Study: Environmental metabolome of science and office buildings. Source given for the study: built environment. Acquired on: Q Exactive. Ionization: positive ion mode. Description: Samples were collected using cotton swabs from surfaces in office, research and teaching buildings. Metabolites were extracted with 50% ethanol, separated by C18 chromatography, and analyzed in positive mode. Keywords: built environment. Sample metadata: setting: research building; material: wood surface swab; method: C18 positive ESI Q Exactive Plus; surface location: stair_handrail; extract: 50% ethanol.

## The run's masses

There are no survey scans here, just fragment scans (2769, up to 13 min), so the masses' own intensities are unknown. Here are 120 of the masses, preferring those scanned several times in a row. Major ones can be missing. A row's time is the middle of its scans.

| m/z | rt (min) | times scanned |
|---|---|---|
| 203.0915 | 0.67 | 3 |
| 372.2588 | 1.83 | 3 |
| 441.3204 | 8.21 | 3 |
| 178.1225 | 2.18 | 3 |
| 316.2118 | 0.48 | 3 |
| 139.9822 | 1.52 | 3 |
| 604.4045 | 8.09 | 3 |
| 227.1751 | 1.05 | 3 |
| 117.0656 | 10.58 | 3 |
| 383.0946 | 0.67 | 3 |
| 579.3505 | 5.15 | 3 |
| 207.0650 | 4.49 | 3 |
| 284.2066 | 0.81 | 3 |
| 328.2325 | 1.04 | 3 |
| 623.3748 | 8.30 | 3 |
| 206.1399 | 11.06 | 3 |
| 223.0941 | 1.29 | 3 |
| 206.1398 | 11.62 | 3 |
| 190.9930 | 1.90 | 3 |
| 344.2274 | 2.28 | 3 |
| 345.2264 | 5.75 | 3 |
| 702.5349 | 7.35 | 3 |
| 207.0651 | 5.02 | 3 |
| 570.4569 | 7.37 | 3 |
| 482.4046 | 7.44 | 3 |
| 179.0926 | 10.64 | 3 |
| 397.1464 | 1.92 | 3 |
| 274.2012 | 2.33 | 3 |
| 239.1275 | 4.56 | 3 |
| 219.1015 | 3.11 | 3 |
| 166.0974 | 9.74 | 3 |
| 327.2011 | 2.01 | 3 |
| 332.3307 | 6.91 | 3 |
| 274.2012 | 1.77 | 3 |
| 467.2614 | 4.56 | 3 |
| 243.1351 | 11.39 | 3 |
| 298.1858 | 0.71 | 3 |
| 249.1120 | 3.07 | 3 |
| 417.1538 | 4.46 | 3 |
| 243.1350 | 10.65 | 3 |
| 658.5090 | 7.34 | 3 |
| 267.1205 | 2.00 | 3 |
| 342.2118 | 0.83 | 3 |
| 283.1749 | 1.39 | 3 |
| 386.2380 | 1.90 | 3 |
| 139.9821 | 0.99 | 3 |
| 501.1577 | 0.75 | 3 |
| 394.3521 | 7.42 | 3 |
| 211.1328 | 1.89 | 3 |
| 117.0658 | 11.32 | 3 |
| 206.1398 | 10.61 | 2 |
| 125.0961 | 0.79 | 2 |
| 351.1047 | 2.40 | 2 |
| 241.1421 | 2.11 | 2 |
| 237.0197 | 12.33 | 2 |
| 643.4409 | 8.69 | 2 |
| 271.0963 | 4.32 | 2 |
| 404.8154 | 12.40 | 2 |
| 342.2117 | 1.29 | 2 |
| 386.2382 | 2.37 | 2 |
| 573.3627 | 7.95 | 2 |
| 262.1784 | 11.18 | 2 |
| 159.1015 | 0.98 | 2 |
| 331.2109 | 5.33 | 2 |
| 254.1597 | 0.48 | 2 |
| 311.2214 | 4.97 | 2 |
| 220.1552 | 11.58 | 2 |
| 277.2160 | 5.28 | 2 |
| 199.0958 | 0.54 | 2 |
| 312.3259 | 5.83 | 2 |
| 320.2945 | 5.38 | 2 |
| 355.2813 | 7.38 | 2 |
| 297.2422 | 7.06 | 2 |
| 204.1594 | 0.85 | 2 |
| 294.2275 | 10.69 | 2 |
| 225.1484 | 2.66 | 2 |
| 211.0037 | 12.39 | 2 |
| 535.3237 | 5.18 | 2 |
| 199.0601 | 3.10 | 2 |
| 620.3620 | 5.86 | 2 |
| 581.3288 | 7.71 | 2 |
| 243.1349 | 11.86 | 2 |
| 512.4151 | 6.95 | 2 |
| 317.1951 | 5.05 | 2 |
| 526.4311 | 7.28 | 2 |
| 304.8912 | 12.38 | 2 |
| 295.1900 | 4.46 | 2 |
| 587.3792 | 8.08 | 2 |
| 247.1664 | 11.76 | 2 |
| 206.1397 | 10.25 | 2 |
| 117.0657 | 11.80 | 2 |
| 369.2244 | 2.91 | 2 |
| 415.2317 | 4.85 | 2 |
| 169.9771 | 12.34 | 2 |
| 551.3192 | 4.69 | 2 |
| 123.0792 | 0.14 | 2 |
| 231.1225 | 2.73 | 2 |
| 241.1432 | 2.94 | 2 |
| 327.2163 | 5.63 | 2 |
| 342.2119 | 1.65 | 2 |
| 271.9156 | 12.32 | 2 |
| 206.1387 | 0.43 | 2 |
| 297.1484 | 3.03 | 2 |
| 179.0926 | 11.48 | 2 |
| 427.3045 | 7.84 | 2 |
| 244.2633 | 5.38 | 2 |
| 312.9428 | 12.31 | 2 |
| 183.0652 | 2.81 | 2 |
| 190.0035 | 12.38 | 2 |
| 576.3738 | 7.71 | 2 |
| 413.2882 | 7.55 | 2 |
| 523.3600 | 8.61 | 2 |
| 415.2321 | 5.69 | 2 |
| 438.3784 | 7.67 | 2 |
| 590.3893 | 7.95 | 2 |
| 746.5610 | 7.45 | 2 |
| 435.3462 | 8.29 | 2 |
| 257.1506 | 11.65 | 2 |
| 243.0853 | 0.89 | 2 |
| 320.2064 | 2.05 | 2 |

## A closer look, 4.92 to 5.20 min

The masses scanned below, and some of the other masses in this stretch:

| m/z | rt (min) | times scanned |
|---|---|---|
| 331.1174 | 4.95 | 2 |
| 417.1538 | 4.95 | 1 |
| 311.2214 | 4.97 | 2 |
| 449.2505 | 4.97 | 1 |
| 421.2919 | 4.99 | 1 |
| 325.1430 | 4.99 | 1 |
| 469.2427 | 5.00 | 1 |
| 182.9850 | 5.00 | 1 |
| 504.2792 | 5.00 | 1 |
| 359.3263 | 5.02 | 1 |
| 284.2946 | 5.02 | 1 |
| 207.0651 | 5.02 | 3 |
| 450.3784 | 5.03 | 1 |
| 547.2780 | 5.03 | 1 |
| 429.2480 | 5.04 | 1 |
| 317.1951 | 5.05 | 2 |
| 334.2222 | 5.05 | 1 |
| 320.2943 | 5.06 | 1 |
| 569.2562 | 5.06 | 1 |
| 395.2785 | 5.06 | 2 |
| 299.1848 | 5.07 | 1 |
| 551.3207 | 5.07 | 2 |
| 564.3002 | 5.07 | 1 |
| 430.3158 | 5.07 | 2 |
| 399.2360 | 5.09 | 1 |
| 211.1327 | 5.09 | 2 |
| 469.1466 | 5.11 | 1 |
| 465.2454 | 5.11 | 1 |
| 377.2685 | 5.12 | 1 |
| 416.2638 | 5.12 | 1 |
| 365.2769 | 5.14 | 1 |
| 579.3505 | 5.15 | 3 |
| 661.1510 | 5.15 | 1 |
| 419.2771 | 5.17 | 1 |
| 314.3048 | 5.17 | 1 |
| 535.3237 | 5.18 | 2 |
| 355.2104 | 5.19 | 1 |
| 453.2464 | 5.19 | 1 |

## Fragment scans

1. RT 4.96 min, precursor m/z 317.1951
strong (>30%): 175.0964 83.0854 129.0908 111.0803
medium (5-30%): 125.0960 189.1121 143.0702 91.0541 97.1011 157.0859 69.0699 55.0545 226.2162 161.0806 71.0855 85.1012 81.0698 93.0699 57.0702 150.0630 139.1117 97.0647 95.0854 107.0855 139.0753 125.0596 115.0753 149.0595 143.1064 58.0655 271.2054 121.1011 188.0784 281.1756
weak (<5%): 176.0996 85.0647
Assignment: Ion C16H29O6+, likely [M+H]+ of C16H28O6; structure open. Confidence 0.93.
Annotated peaks:
- 55.0545 C4H7+
- 57.0702 C4H9+
- 69.0699 C5H9+
- 71.0855 C5H11+
- 81.0698 C6H9+
- 83.0854 C6H11+
- 85.0647 C5H9O+
- 85.1012 C6H13+
- 91.0541 C7H7+
- 93.0699 C7H9+
- 95.0854 C7H11+
- 97.0647 C6H9O+
- 97.1011 C7H13+
- 107.0855 C8H11+
- 111.0803 C7H11O+
- 115.0753 C6H11O2+
- 121.1011 C9H13+ (loss of C7H16O6)
- 125.0596 C7H9O2+ (loss of C9H20O4)
- 125.0960 C8H13O+ (loss of C8H16O5)
- 129.0908 C7H13O2+ (loss of C9H16O4)
- 139.0753 C8H11O2+ (loss of C8H18O4)
- 139.1117 C9H15O+ (loss of C7H14O5)
- 143.0702 C7H11O3+ (loss of C9H18O3)
- 143.1064 C8H15O2+ (loss of C8H14O4)
- 149.0595 C9H9O2+
- 157.0859 C8H13O3+ (loss of C8H16O3)
- 161.0806 C7H13O4+ (loss of C9H16O2)
- 175.0964 C8H15O4+ (loss of C8H14O2)
- 189.1121 C9H17O4+ (loss of C7H12O2)

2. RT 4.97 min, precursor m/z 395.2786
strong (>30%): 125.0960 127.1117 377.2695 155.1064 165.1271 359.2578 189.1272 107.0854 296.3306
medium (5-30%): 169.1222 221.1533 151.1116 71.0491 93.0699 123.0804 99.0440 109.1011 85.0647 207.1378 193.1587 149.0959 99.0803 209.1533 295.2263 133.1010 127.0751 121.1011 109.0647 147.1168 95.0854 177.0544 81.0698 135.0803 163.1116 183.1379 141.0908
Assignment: The ion is C23H39O5+. Confidence 0.98.
Annotated peaks:
- 71.0491 C4H7O+
- 81.0698 C6H9+
- 85.0647 C5H9O+
- 93.0699 C7H9+
- 95.0854 C7H11+
- 99.0440 C5H7O2+
- 99.0803 C6H11O+
- 107.0854 C8H11+
- 109.0647 C7H9O+
- 109.1011 C8H13+
- 121.1011 C9H13+
- 123.0804 C8H11O+
- 125.0960 C8H13O+
- 127.0751 C7H11O2+
- 127.1117 C8H15O+
- 133.1010 C10H13+
- 135.0803 C9H11O+
- 141.0908 C8H13O2+
- 147.1168 C11H15+
- 149.0959 C10H13O+
- 151.1116 C10H15O+
- 155.1064 C9H15O2+
- 163.1116 C11H15O+
- 165.1271 C11H17O+
- 169.1222 C10H17O2+
- 177.0544 C10H9O3+
- 183.1379 C11H19O2+
- 189.1272 C13H17O+
- 193.1587 C13H21O+
- 207.1378 C13H19O2+ (loss of C10H20O3)
- 209.1533 C13H21O2+ (loss of C10H18O3)
- 221.1533 C14H21O2+ (loss of C9H18O3)
- 295.2263 C18H31O3+ (loss of C5H8O2)
- 359.2578 C23H35O3+ (loss of 2 H2O)
- 377.2695 C23H37O4+ (loss of H2O)

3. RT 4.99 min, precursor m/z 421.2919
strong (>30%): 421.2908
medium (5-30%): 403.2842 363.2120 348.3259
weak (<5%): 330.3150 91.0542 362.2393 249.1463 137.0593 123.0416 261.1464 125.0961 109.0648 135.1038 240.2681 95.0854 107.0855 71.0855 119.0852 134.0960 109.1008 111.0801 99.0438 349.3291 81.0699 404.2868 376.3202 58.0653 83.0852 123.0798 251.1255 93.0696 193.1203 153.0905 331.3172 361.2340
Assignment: Ion formula probably C23H42NaO5+. Confidence 0.59.
Annotated peaks:
- 71.0855 C5H11+
- 81.0699 C6H9+
- 83.0852 C6H11+
- 91.0542 C7H7+
- 93.0696 C7H9+
- 95.0854 C7H11+
- 99.0438 C5H7O2+
- 107.0855 C8H11+
- 109.0648 C7H9O+
- 109.1008 C8H13+
- 111.0801 C7H11O+
- 119.0852 C9H11+
- 123.0416 C5H8NaO2+
- 123.0798 C8H11O+
- 125.0961 C8H13O+
- 137.0593 C8H9O2+
- 153.0905 C9H13O2+
- 193.1203 C10H18NaO2+
- 249.1463 C13H22NaO3+ (loss of C10H20O2)
- 251.1255 C12H20NaO4+ (loss of C11H22O)
- 261.1464 C14H22NaO3+ (loss of C9H20O2)
- 361.2340 C20H34NaO4+ (loss of C3H8O)
- 421.2908 C23H42NaO5+ (precursor)

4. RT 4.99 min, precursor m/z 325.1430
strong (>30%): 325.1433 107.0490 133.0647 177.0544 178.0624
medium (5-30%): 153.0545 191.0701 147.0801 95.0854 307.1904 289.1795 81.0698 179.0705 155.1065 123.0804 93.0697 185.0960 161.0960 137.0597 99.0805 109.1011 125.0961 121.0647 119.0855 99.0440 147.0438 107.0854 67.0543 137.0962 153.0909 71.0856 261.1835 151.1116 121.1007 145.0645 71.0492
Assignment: The ion is C20H21O4+. A better scan would help confirm this. Confidence 0.96.
Annotated peaks:
- 67.0543 C5H7+
- 71.0492 C4H7O+
- 71.0856 C5H11+
- 81.0698 C6H9+
- 93.0697 C7H9+
- 95.0854 C7H11+
- 99.0440 C5H7O2+
- 99.0805 C6H11O+
- 107.0490 C7H7O+
- 107.0854 C8H11+
- 109.1011 C8H13+
- 119.0855 C9H11+
- 121.0647 C8H9O+
- 121.1007 C9H13+
- 123.0804 C8H11O+
- 125.0961 C8H13O+
- 133.0647 C9H9O+ (loss of C11H12O3)
- 137.0597 C8H9O2+ (loss of C12H12O2)
- 137.0962 C9H13O+ (loss of C11H8O3)
- 145.0645 C10H9O+ (loss of C10H12O3)
- 147.0438 C9H7O2+ (loss of C11H14O2)
- 147.0801 C10H11O+ (loss of C10H10O3)
- 151.1116 C10H15O+ (loss of C10H6O3)
- 153.0545 C8H9O3+ (loss of C12H12O)
- 153.0909 C9H13O2+ (loss of C11H8O2)
- 155.1065 C9H15O2+ (loss of C11H6O2)
- 161.0960 C11H13O+ (loss of C9H8O3)
- 177.0544 C10H9O3+ (loss of C10H12O)
- 178.0624 C10H10O3+•
- 179.0705 C10H11O3+ (loss of C10H10O)
- 185.0960 C13H13O+ (loss of C7H8O3)
- 191.0701 C11H11O3+ (loss of C9H10O)
- 325.1433 C20H21O4+ (precursor)

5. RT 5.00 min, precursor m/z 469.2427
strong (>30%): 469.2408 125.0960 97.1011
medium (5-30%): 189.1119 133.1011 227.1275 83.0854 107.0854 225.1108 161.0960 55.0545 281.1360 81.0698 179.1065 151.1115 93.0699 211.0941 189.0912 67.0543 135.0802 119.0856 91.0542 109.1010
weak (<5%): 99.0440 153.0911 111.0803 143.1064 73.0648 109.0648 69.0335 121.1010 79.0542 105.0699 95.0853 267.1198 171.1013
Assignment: Ion formula probably C24H37O9+. Confidence 0.57.
Annotated peaks:
- 55.0545 C4H7+
- 67.0543 C5H7+
- 69.0335 C4H5O+
- 73.0648 C4H9O+
- 79.0542 C6H7+
- 81.0698 C6H9+
- 83.0854 C6H11+
- 91.0542 C7H7+
- 93.0699 C7H9+
- 95.0853 C7H11+
- 97.1011 C7H13+
- 99.0440 C5H7O2+
- 105.0699 C8H9+
- 107.0854 C8H11+
- 109.0648 C7H9O+
- 109.1010 C8H13+
- 111.0803 C7H11O+
- 119.0856 C9H11+
- 121.1010 C9H13+
- 125.0960 C8H13O+
- 133.1011 C10H13+
- 135.0802 C9H11O+
- 143.1064 C8H15O2+
- 151.1115 C10H15O+
- 153.0911 C9H13O2+
- 161.0960 C11H13O+
- 171.1013 C9H15O3+
- 179.1065 C11H15O2+
- 189.0912 C12H13O2+
- 189.1119 C9H17O4+
- 227.1275 C12H19O4+
- 469.2408 C24H37O9+ (precursor)

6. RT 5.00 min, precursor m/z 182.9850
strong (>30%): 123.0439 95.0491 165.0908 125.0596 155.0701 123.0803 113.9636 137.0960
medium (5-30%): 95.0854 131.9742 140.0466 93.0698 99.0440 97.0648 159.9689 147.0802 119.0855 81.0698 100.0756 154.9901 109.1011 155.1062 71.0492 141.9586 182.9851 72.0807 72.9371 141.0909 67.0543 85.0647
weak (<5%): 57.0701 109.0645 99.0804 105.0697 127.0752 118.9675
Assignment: Reads as iron adduct ion (FeC5H7N2O2+). A better scan would help confirm this. Confidence 0.92.

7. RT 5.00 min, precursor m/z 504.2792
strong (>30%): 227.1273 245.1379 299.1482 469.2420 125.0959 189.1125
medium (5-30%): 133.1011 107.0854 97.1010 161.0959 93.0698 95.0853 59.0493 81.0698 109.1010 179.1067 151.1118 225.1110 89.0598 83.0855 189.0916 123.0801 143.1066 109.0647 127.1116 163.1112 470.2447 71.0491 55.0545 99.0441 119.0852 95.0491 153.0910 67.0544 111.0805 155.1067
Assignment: Ion formula probably C24H42NO10+.
Annotated peaks:
- 55.0545 C4H7+
- 59.0493 C3H7O+
- 67.0544 C5H7+
- 71.0491 C4H7O+
- 81.0698 C6H9+
- 83.0855 C6H11+
- 89.0598 C4H9O2+
- 93.0698 C7H9+
- 95.0491 C6H7O+
- 95.0853 C7H11+
- 97.1010 C7H13+
- 99.0441 C5H7O2+
- 107.0854 C8H11+
- 109.0647 C7H9O+
- 109.1010 C8H13+
- 111.0805 C7H11O+
- 119.0852 C9H11+
- 123.0801 C8H11O+
- 125.0959 C8H13O+
- 127.1116 C8H15O+
- 133.1011 C10H13+
- 143.1066 C8H15O2+
- 151.1118 C10H15O+
- 153.0910 C9H13O2+
- 155.1067 C9H15O2+
- 161.0959 C11H13O+
- 163.1112 C11H15O+
- 179.1067 C11H15O2+
- 189.0916 C12H13O2+
- 189.1125 C9H17O4+
- 225.1110 C12H17O4+
- 227.1273 C12H19O4+
- 245.1379 C12H21O5+
- 299.1482 C15H23O6+
- 469.2420 C24H37O9+ (loss of H2O + NH3)

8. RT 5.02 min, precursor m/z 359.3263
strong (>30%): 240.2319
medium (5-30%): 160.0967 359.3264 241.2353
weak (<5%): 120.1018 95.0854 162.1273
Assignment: Likely CCCCCCCCCCCC(=O)NCCC[N+](C)(C)CC(O)CO or a close isomer (C20H43N2O3, [M]+). Confidence 0.72. Likely class: Fatty Acyls.
Annotated peaks:
- 160.0967 C7H14NO3+ (loss of C13H29N)
- 240.2319 C15H30NO+ (loss of C5H13NO2)
- 359.3264 C20H43N2O3+ (precursor)

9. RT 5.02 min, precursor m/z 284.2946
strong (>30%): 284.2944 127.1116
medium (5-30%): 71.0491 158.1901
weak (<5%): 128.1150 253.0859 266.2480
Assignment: Ion formula probably C18H38NO+. Confidence 0.79.
Annotated peaks:
- 71.0491 C4H7O+
- 127.1116 C8H15O+ (loss of C10H23N)
- 158.1901 C10H24N+ (loss of C8H14O)
- 284.2944 C18H38NO+ (precursor)

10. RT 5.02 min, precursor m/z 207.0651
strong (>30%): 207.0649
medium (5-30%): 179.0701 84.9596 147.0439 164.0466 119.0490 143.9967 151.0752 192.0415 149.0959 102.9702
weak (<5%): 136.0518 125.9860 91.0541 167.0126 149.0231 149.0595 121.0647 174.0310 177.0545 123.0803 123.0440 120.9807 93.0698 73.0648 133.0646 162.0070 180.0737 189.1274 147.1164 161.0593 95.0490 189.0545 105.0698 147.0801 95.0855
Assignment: Ion C11H11O4+, likely [M+H]+ of C11H10O4; structure open. Confidence 0.97.
Annotated peaks:
- 91.0541 C7H7+ (loss of C4H4O4)
- 93.0698 C7H9+ (loss of C4H2O4)
- 95.0490 C6H7O+ (loss of C5H4O3)
- 105.0698 C8H9+ (loss of C3H2O4)
- 119.0490 C8H7O+ (loss of C3H4O3)
- 121.0647 C8H9O+ (loss of C3H2O3)
- 123.0440 C7H7O2+ (loss of C4H4O2)
- 123.0803 C8H11O+ (loss of C3O3)
- 133.0646 C9H9O+ (loss of C2H2O3)
- 136.0518 C8H8O2+•
- 147.0439 C9H7O2+ (loss of C2H4O2)
- 149.0231 C8H5O3+ (loss of C3H6O)
- 149.0595 C9H9O2+ (loss of C2H2O2)
- 151.0752 C9H11O2+ (loss of C2O2)
- 161.0593 C10H9O2+ (loss of CH2O2)
- 164.0466 C9H8O3+•
- 174.0310 C10H6O3+•
- 177.0545 C10H9O3+ (loss of CH2O)
- 179.0701 C10H11O3+ (loss of CO)
- 189.0545 C11H9O3+ (loss of H2O)
- 192.0415 C10H8O4+•
- 207.0649 C11H11O4+ (precursor)

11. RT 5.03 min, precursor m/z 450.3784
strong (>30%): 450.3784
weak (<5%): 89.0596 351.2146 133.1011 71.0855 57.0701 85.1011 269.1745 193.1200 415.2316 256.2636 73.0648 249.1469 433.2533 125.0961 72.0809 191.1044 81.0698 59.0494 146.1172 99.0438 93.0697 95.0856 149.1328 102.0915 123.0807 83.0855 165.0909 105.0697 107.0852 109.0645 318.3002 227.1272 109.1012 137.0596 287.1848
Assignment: Low-mass fragments fit 165.0909 C10H13O2+, 149.1328 C11H17+, 146.1172 C7H16NO2+, 137.0596 C8H9O2+, 133.1011 C10H13+, 125.0961 C8H13O+, 123.0807 C8H11O+, 109.1012 C8H13+, 109.0645 C7H9O+, 107.0852 C8H11+, 105.0697 C8H9+, 102.0915 C5H12NO+, 99.0438 C5H7O2+, 95.0856 C7H11+, 93.0697 C7H9+, 89.0596 C4H9O2+, 85.1011 C6H13+, 83.0855 C6H11+, 81.0698 C6H9+, 73.0648 C4H9O+, 72.0809 C4H10N+, 71.0855 C5H11+, 59.0494 C3H7O+, 57.0701 C4H9+.

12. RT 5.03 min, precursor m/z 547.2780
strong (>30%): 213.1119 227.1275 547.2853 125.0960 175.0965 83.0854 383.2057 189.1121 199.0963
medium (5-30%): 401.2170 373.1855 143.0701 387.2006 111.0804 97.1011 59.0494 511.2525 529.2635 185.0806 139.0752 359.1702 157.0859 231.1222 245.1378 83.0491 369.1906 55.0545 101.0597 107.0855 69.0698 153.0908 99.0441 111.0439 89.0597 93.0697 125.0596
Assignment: Tentative formulas, best first: C25H44N2O9P+, score 0.80. If right, neutral C25H43N2O9P, [M+H]+. Under C25H44N2O9P+: fragment formulas: 245.1378 C12H21O5+, 231.1222 C11H19O5+, 227.1275 C12H19O4+, 213.1119 C11H17O4+, 199.0963 C10H15O4+, 189.1121 C9H17O4+, 185.0806 C9H13O4+, 175.0965 C8H15O4+, 157.0859 C8H13O3+, 153.0908 C9H13O2+, 143.0701 C7H11O3+, 139.0752 C8H11O2+, 125.0960 C8H13O+, 125.0596 C7H9O2+, 111.0804 C7H11O+, 111.0439 C6H7O2+, 107.0855 C8H11+, 101.0597 C5H9O2+, 99.0441 C5H7O2+, 97.1011 C7H13+, 93.0697 C7H9+, 89.0597 C4H9O2+, 83.0854 C6H11+, 83.0491 C5H7O+, 69.0698 C5H9+, 59.0494 C3H7O+, 55.0545 C4H7+.

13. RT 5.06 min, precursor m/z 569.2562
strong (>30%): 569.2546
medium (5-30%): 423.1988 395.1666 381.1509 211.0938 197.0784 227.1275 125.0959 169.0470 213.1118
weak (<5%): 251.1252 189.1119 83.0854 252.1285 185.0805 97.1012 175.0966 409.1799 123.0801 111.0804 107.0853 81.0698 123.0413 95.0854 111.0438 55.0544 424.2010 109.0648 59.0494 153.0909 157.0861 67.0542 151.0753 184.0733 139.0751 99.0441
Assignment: Ion C26H42NaO12+, likely [M+Na]+ of C26H42O12; structure open. Confidence 0.78.
Annotated peaks:
- 55.0544 C4H7+
- 59.0494 C3H7O+
- 67.0542 C5H7+
- 81.0698 C6H9+
- 83.0854 C6H11+
- 95.0854 C7H11+
- 97.1012 C7H13+
- 99.0441 C5H7O2+
- 107.0853 C8H11+
- 109.0648 C7H9O+
- 111.0438 C6H7O2+
- 111.0804 C7H11O+
- 123.0413 C5H8NaO2+
- 123.0801 C8H11O+
- 125.0959 C8H13O+
- 139.0751 C8H11O2+
- 151.0753 C9H11O2+
- 153.0909 C9H13O2+
- 157.0861 C8H13O3+
- 169.0470 C6H10NaO4+
- 175.0966 C8H15O4+
- 185.0805 C9H13O4+
- 189.1119 C9H17O4+
- 197.0784 C8H14NaO4+
- 211.0938 C9H16NaO4+
- 213.1118 C11H17O4+
- 227.1275 C12H19O4+
- 251.1252 C12H20NaO4+
- 381.1509 C17H26NaO8+ (loss of C9H16O4)
- 395.1666 C18H28NaO8+ (loss of C8H14O4)
- 423.1988 C20H32NaO8+ (loss of C6H10O4)
- 569.2546 C26H42NaO12+ (precursor)

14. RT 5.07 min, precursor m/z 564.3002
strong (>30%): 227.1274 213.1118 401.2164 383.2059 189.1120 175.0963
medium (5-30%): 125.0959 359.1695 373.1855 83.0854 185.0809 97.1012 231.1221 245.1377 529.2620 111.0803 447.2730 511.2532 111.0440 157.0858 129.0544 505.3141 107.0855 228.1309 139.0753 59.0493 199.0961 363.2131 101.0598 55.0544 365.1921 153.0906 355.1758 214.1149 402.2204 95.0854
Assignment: Elutes with scan 13, and together they fit one molecule, C26H42O12, as [M+Na]+ there and [M+NH4]+ here. So this ion is probably C26H46NO12+.
Annotated peaks:
- 55.0544 C4H7+
- 59.0493 C3H7O+
- 83.0854 C6H11+
- 95.0854 C7H11+
- 97.1012 C7H13+
- 101.0598 C5H9O2+
- 107.0855 C8H11+
- 111.0440 C6H7O2+
- 111.0803 C7H11O+
- 125.0959 C8H13O+
- 129.0544 C6H9O3+
- 139.0753 C8H11O2+
- 153.0906 C9H13O2+
- 157.0858 C8H13O3+
- 175.0963 C8H15O4+
- 185.0809 C9H13O4+
- 189.1120 C9H17O4+
- 199.0961 C10H15O4+
- 213.1118 C11H17O4+
- 227.1274 C12H19O4+
- 231.1221 C11H19O5+
- 245.1377 C12H21O5+
- 355.1758 C18H27O7+
- 359.1695 C17H27O8+
- 373.1855 C18H29O8+ (loss of C8H17NO4)
- 383.2059 C20H31O7+ (loss of C6H15NO5)
- 401.2164 C20H33O8+ (loss of C6H13NO4)
- 511.2532 C26H39O10+ (loss of 2 H2O + NH3)

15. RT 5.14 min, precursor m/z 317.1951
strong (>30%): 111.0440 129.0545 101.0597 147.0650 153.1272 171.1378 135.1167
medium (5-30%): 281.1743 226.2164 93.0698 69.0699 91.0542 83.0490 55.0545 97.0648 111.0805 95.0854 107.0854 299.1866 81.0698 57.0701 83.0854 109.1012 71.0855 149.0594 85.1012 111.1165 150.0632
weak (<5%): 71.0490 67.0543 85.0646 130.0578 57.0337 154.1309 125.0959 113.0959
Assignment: Ion C16H29O6+, likely [M+H]+ of C16H28O6; structure open. Confidence 0.97.
Annotated peaks:
- 55.0545 C4H7+
- 57.0701 C4H9+
- 67.0543 C5H7+
- 69.0699 C5H9+
- 71.0490 C4H7O+
- 71.0855 C5H11+
- 81.0698 C6H9+
- 83.0490 C5H7O+
- 83.0854 C6H11+
- 85.0646 C5H9O+
- 85.1012 C6H13+
- 91.0542 C7H7+
- 93.0698 C7H9+
- 95.0854 C7H11+
- 97.0648 C6H9O+
- 101.0597 C5H9O2+
- 107.0854 C8H11+
- 109.1012 C8H13+
- 111.0440 C6H7O2+
- 111.0805 C7H11O+
- 111.1165 C8H15+
- 129.0545 C6H9O3+ (loss of C10H20O3)
- 135.1167 C10H15+ (loss of C6H14O6)
- 147.0650 C6H11O4+ (loss of C10H18O2)
- 149.0594 C9H9O2+
- 153.1272 C10H17O+ (loss of C6H12O5)
- 171.1378 C10H19O2+ (loss of C6H10O4)
- 281.1743 C16H25O4+ (loss of 2 H2O)

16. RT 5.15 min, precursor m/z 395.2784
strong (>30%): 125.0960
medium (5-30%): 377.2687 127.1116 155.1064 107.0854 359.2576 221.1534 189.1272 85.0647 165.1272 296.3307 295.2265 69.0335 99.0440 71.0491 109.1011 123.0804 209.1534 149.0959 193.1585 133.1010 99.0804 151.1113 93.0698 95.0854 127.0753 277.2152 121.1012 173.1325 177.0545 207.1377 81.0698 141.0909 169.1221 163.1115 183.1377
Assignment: The ion is C23H39O5+. Confidence 0.98.
Annotated peaks:
- 69.0335 C4H5O+
- 71.0491 C4H7O+
- 81.0698 C6H9+
- 85.0647 C5H9O+
- 93.0698 C7H9+
- 95.0854 C7H11+
- 99.0440 C5H7O2+
- 99.0804 C6H11O+
- 107.0854 C8H11+
- 109.1011 C8H13+
- 121.1012 C9H13+
- 123.0804 C8H11O+
- 125.0960 C8H13O+
- 127.0753 C7H11O2+
- 127.1116 C8H15O+
- 133.1010 C10H13+
- 141.0909 C8H13O2+
- 149.0959 C10H13O+
- 151.1113 C10H15O+
- 155.1064 C9H15O2+
- 163.1115 C11H15O+
- 165.1272 C11H17O+
- 169.1221 C10H17O2+
- 173.1325 C13H17+
- 177.0545 C10H9O3+
- 183.1377 C11H19O2+
- 189.1272 C13H17O+
- 193.1585 C13H21O+
- 207.1377 C13H19O2+ (loss of C10H20O3)
- 209.1534 C13H21O2+ (loss of C10H18O3)
- 221.1534 C14H21O2+ (loss of C9H18O3)
- 277.2152 C18H29O2+ (loss of C5H10O3)
- 295.2265 C18H31O3+ (loss of C5H8O2)
- 359.2576 C23H35O3+ (loss of 2 H2O)
- 377.2687 C23H37O4+ (loss of H2O)

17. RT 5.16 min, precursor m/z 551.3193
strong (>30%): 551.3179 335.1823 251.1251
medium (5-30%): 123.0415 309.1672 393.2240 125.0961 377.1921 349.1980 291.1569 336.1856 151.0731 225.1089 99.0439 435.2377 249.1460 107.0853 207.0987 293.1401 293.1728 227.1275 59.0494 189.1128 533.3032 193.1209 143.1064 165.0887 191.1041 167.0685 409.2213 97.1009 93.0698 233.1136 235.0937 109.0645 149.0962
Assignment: Ion formula probably C28H48NaO9+. Confidence 0.69.
Annotated peaks:
- 59.0494 C3H7O+
- 93.0698 C7H9+
- 97.1009 C7H13+
- 99.0439 C5H7O2+
- 107.0853 C8H11+
- 109.0645 C7H9O+
- 123.0415 C5H8NaO2+
- 125.0961 C8H13O+
- 143.1064 C8H15O2+
- 149.0962 C10H13O+
- 151.0731 C7H12NaO2+
- 165.0887 C8H14NaO2+
- 167.0685 C7H12NaO3+
- 189.1128 C9H17O4+
- 191.1041 C10H16NaO2+
- 207.0987 C10H16NaO3+
- 225.1089 C10H18NaO4+
- 227.1275 C12H19O4+
- 233.1136 C12H18NaO3+
- 235.0937 C11H16NaO4+
- 249.1460 C13H22NaO3+
- 251.1251 C12H20NaO4+
- 291.1569 C15H24NaO4+
- 293.1728 C15H26NaO4+
- 309.1672 C15H26NaO5+
- 335.1823 C17H28NaO5+
- 349.1980 C18H30NaO5+
- 377.1921 C19H30NaO6+ (loss of C9H18O3)
- 393.2240 C20H34NaO6+ (loss of C8H14O3)
- 409.2213 C22H33O7+
- 551.3179 C28H48NaO9+ (precursor)

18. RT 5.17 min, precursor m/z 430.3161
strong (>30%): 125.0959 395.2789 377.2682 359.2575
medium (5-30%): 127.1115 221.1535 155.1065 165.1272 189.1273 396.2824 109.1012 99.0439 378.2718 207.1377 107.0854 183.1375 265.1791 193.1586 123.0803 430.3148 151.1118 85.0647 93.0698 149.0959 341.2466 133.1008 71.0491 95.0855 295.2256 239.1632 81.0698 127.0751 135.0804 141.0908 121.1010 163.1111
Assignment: Ion C23H44NO6+, likely [M+NH4]+ of C23H40O6; structure open. Confidence 0.91.
Annotated peaks:
- 71.0491 C4H7O+
- 81.0698 C6H9+
- 85.0647 C5H9O+
- 93.0698 C7H9+
- 95.0855 C7H11+
- 99.0439 C5H7O2+
- 107.0854 C8H11+
- 109.1012 C8H13+
- 121.1010 C9H13+
- 123.0803 C8H11O+
- 125.0959 C8H13O+
- 127.0751 C7H11O2+
- 127.1115 C8H15O+
- 133.1008 C10H13+
- 135.0804 C9H11O+
- 141.0908 C8H13O2+
- 149.0959 C10H13O+
- 151.1118 C10H15O+
- 155.1065 C9H15O2+
- 163.1111 C11H15O+
- 165.1272 C11H17O+
- 183.1375 C11H19O2+
- 189.1273 C13H17O+
- 193.1586 C13H21O+
- 207.1377 C13H19O2+
- 221.1535 C14H21O2+
- 239.1632 C14H23O3+ (loss of C9H21NO3)
- 295.2256 C18H31O3+ (loss of C5H13NO3)
- 341.2466 C23H33O2+
- 359.2575 C23H35O3+
- 377.2682 C23H37O4+ (loss of 2 H2O + NH3)
- 395.2789 C23H39O5+ (loss of H2O + NH3)
- 430.3148 C23H44NO6+ (precursor)

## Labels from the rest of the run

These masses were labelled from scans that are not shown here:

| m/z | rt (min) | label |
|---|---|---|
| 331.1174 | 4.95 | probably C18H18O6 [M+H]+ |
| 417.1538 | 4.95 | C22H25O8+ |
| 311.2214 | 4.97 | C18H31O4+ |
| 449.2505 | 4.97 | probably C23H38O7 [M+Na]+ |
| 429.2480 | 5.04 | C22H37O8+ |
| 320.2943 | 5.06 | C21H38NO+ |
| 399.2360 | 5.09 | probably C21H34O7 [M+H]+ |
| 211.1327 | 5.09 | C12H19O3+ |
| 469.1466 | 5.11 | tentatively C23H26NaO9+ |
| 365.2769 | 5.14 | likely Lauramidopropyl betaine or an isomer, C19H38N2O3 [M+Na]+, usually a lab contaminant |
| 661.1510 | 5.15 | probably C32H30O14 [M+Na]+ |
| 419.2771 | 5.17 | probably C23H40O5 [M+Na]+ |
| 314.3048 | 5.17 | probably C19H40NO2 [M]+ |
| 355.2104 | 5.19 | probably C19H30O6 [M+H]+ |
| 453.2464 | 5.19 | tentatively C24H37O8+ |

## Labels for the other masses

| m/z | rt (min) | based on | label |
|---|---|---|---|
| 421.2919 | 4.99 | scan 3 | tentatively C23H42NaO5+ |
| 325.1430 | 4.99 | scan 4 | probably C20H21O4+ |
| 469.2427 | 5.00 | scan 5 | tentatively C24H37O9+ |
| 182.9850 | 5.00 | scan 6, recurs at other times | probably an iron adduct ion (perhaps background, or a peak's tail) |
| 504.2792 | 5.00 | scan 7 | tentatively C24H42NO10+ |
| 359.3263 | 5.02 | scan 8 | likely CCCCCCCCCCCC(=O)NCCC[N+](C)(C)CC(O)CO or an isomer, C20H43N2O3 [M]+, usually a lab contaminant |
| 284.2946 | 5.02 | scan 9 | tentatively C18H38NO+ |
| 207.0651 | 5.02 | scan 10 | probably C11H10O4 [M+H]+ |
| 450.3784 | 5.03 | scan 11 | unassigned |
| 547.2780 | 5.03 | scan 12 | unassigned |
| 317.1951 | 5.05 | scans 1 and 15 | probably C16H28O6 [M+H]+ |
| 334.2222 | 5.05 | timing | probably [M+NH4]+ of the molecule that gives 317.1951 (C16H28O6) |
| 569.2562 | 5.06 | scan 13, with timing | probably [M+Na]+ of the molecule that gives 564.3002 (C26H42O12) |
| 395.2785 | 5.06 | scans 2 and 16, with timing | probably [M+H-H2O]+ of the molecule that gives 430.3158 (C23H40O6) |
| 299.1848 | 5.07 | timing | probably [M+H-H2O]+ of the molecule that gives 317.1951 (C16H28O6) |
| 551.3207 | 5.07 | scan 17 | tentatively C28H48NaO9+ |
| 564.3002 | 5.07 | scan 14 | probably C26H42O12 [M+NH4]+ |
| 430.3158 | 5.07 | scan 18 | probably C23H40O6 [M+NH4]+ |
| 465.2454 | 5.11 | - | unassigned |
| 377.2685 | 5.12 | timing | probably [M+H-2H2O]+ of the molecule that gives 430.3158 (C23H40O6) |
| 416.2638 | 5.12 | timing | probably [M+NH4]+ of the molecule that gives 399.2360 (C21H34O7) |
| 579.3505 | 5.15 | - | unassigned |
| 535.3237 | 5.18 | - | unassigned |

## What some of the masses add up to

- At 5.05 min, 3 masses probably come from one molecule, C16H28O6: 317.1951 [M+H]+, 334.2222 [M+NH4]+ and 299.1848 [M+H-H2O]+.
- At 5.07 min, 2 masses probably come from one molecule, C26H42O12: 564.3002 [M+NH4]+ and 569.2562 [M+Na]+.
- At 5.07 min, 3 masses probably come from one molecule, C23H40O6: 430.3158 [M+NH4]+, 395.2785 [M+H-H2O]+ and 377.2685 [M+H-2H2O]+.
- At 5.09 min, 2 masses probably come from one molecule, C21H34O7: 399.2360 [M+H]+ and 416.2638 [M+NH4]+.